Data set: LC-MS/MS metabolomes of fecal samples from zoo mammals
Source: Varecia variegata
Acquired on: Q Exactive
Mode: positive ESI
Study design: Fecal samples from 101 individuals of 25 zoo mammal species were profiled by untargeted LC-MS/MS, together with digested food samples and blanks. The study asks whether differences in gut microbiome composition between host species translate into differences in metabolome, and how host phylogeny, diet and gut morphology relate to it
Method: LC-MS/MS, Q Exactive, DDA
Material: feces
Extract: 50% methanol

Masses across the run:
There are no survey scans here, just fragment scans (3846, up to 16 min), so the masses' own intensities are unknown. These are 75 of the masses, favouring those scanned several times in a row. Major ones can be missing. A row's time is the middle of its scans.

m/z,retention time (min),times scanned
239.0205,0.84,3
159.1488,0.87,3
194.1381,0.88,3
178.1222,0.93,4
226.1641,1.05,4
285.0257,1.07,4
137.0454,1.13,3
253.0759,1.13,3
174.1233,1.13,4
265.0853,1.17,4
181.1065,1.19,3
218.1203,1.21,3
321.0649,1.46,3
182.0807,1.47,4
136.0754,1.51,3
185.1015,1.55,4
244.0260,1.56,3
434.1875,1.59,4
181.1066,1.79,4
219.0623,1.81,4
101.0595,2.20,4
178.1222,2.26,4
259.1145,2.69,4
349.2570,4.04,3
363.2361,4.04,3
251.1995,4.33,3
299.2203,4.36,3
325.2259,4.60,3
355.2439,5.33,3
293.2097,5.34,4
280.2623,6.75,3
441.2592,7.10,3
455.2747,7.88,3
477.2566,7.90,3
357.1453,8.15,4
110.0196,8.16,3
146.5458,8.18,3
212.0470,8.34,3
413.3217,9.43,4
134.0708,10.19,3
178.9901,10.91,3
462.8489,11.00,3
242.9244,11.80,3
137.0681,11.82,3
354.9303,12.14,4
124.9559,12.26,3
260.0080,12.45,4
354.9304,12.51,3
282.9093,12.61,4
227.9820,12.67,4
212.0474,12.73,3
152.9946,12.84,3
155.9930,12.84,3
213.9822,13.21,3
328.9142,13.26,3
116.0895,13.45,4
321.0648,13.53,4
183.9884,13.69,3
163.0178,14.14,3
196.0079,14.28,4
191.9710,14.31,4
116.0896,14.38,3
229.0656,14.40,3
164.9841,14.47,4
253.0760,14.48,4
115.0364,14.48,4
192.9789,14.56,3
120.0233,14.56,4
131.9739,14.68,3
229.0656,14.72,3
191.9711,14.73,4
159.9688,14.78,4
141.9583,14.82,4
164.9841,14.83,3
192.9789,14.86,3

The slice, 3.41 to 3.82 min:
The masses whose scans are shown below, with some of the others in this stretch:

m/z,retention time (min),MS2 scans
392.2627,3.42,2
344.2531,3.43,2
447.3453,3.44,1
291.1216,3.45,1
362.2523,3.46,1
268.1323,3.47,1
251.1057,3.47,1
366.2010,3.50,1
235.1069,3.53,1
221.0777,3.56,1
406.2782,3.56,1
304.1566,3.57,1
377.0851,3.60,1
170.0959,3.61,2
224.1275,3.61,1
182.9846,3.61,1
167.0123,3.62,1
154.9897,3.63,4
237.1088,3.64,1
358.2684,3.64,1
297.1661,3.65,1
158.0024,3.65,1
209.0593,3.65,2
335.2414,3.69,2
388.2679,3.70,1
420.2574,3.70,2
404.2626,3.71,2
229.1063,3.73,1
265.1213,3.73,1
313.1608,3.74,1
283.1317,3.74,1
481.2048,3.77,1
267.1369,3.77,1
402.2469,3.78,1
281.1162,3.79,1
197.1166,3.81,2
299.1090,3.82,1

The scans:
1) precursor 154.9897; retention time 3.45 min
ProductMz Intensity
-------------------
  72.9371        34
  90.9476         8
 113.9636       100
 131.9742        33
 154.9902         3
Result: Reads as inorganic or metal-containing ion. Confidence 0.80.

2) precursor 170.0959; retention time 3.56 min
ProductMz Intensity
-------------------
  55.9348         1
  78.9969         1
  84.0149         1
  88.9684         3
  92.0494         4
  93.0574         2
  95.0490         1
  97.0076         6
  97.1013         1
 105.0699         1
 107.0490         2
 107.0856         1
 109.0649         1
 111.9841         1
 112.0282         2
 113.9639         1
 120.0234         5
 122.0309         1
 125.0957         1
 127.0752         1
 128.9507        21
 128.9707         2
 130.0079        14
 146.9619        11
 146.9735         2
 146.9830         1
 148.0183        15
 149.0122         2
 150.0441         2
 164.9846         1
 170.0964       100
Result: Best ion formula, uncertain: C12H12N+.

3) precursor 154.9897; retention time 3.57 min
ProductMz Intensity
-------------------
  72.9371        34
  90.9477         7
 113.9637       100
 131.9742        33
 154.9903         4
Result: Reads as inorganic or metal-containing ion. Confidence 0.80.

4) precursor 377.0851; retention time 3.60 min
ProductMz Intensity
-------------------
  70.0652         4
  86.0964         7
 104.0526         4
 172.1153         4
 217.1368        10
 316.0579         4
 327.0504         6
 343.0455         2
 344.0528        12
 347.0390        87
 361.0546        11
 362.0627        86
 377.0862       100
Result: C18H17O9+; most likely C18H16O9 as [M+H]+. No structure assigned. Confidence 0.96.
Fragment ions: 327.0504: C17H11O7+; 344.0528: C17H12O8+•; 347.0390: C16H11O9+ (C2H6 lost); 361.0546: C17H13O9+ (CH4 lost); 362.0627: C17H14O9+•; 377.0862: C18H17O9+ (precursor)

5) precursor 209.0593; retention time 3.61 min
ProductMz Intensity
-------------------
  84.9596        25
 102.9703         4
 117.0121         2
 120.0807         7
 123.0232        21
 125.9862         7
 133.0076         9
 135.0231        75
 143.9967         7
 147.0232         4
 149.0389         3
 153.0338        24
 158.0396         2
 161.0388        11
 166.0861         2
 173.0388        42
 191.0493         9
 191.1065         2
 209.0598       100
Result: Mass differences fit H2O to 191.0493, 2 H2O to 173.0388. Small ions: 120.0807 C8H10N+.

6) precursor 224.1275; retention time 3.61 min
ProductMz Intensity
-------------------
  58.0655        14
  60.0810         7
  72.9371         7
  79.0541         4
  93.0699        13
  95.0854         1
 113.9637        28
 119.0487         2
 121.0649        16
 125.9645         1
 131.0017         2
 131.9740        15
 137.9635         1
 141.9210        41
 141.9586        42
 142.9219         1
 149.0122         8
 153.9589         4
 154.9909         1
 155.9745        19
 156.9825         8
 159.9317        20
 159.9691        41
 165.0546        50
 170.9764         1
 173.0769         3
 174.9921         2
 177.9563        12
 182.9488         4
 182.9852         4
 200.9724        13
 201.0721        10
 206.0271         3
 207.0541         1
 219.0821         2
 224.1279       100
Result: The ion is C12H18NO3+. A better scan would help confirm this. Some main peaks are unassigned, so the spectrum may be mixed.

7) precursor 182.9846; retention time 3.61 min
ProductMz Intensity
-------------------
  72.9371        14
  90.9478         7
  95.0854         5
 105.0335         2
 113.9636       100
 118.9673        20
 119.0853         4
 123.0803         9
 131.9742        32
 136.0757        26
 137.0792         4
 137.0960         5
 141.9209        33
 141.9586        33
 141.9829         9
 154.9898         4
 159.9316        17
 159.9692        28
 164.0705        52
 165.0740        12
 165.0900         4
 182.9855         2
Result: Reads as inorganic or metal-containing ion. A better scan would help confirm this. Confidence 0.78.

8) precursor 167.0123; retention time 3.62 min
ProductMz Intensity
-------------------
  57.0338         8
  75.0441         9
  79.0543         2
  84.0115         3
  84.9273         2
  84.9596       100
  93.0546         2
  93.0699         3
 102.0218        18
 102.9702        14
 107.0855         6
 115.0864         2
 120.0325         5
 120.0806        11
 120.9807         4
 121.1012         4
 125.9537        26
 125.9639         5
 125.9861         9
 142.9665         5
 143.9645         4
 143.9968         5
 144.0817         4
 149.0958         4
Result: Likely calcium adduct ion: CaC5H7N2O2+. Confidence 0.60.

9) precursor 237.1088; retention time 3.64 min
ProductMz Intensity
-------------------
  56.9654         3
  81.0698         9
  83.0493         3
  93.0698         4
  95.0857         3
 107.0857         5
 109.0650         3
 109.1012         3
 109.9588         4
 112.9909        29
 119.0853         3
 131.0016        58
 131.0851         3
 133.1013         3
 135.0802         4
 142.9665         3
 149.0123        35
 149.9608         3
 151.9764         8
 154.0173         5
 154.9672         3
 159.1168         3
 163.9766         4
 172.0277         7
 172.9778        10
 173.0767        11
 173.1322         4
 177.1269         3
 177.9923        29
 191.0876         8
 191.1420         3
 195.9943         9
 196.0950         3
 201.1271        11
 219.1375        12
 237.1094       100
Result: The ion is C11H18NaO4+. This ion alone may not settle the call. Some main peaks are unassigned, so the spectrum may be mixed.

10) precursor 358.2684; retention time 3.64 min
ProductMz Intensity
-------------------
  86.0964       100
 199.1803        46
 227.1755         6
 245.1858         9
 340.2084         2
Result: C18H36N3O4+; most likely C18H35N3O4 as [M+H]+. No structure assigned. Confidence 0.99.
Structure candidates for C18H35N3O4 [M+H]+, most likely first: 0.15 Leu-leu-leu, CC(C)CC(N)C(=O)NC(CC(C)C)C(=O)NC(CC(C)C)C(=O)O; 0.04 Ile-Ile-Ile, CCC(C)C(N)C(=O)NC(C(=O)NC(C(=O)O)C(C)CC)C(C)CC; 0.81 not listed
Fragment ions: 86.0964: C5H12N+; 199.1803: C11H23N2O+; 227.1755: C12H23N2O2+; 245.1858: C12H25N2O3+

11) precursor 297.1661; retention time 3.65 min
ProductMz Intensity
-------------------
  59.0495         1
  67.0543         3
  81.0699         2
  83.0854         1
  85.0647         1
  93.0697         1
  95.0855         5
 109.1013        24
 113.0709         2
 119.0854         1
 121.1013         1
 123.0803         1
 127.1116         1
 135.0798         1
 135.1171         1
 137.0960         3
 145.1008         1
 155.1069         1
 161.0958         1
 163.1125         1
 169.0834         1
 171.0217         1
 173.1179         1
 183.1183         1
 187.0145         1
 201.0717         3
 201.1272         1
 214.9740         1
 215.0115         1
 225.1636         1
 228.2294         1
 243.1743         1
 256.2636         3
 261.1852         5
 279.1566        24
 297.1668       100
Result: Best ion formula, uncertain: C14H26NaO5+. Confidence 0.55.
Fragment ions: 67.0543: C5H7+; 81.0699: C6H9+; 83.0854: C6H11+; 95.0855: C7H11+; 109.1013: C8H13+; 119.0854: C9H11+; 121.1013: C9H13+; 123.0803: C8H11O+; 137.0960: C9H13O+; 145.1008: C11H13+; 173.1179: C9H17O3+; 279.1566: C14H24NaO4+ (H2O lost); 297.1668: C14H26NaO5+ (precursor)

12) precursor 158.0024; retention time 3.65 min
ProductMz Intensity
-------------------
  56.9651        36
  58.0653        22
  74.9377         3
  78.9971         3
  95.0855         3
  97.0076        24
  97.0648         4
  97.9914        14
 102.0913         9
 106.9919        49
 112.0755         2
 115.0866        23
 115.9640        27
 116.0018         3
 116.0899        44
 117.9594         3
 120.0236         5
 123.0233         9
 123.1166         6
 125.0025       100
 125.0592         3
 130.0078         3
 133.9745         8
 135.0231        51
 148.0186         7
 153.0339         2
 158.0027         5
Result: Likely calcium adduct ion: CaC6H4N3+. Confidence 0.63.

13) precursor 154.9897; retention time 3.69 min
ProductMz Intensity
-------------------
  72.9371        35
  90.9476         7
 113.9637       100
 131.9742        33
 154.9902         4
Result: Reads as inorganic or metal-containing ion. Confidence 0.80.

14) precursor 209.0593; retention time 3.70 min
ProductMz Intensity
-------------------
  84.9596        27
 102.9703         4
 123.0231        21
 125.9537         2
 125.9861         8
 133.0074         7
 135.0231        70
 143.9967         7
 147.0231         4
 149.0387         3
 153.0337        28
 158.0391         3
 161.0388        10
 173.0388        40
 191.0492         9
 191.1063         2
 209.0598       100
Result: Tentative formulas, best first: C14H9O2+ 0.88. Mass differences fit H2O to 191.0492, 2 H2O to 173.0388.

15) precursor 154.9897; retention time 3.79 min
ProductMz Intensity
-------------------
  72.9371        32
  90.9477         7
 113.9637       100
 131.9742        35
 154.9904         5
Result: Reads as inorganic or metal-containing ion. Confidence 0.80.

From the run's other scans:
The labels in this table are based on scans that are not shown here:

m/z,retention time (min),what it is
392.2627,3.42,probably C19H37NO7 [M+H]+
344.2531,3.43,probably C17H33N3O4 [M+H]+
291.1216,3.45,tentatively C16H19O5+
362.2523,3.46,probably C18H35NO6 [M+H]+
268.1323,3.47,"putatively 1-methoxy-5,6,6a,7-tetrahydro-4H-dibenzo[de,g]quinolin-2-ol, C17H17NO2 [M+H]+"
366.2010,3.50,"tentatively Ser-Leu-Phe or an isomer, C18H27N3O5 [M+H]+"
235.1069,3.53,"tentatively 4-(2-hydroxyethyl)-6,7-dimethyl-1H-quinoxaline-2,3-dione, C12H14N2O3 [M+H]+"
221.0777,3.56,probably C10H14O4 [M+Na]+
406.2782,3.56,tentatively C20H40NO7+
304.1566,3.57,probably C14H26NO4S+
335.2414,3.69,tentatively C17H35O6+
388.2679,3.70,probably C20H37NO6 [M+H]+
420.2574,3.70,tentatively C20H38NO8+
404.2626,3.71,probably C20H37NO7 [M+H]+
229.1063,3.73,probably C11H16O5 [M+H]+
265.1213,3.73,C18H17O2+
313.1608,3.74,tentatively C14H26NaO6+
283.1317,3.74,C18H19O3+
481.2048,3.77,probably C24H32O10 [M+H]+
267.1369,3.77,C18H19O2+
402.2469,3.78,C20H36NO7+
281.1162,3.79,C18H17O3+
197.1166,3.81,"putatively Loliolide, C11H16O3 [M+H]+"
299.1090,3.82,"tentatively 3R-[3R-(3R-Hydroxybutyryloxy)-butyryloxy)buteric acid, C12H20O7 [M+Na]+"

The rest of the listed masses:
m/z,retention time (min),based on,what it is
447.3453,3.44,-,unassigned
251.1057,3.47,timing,probably [M+H-NH3]+ of the molecule that gives 268.1323 (C17H17NO2)
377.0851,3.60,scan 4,probably C18H16O9 [M+H]+
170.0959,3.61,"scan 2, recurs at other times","tentatively C12H12N+ (perhaps background, or a peak's tail)"
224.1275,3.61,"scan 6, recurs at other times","probably C12H18NO3+ (the spectrum may be mixed) (perhaps background, or a peak's tail)"
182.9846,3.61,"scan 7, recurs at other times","probably an inorganic or metal-containing ion (perhaps background, or a peak's tail)"
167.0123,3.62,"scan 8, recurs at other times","probably a calcium adduct ion (perhaps background, or a peak's tail)"
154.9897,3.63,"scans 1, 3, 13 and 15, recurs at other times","probably an inorganic or metal-containing ion (perhaps background, or a peak's tail)"
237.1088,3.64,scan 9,probably C11H18NaO4+ (the spectrum may be mixed)
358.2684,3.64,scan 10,probably C18H35N3O4 [M+H]+
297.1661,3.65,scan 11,tentatively C14H26NaO5+
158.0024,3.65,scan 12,probably a calcium adduct ion
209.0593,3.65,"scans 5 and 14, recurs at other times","unassigned (perhaps background, or a peak's tail)"

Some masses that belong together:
- At 3.47 min, 2 masses probably come from one molecule, putatively 1-methoxy-5,6,6a,7-tetrahydro-4H-dibenzo[de,g]quinolin-2-ol (C17H17NO2): 268.1323 [M+H]+ and 251.1057 [M+H-NH3]+.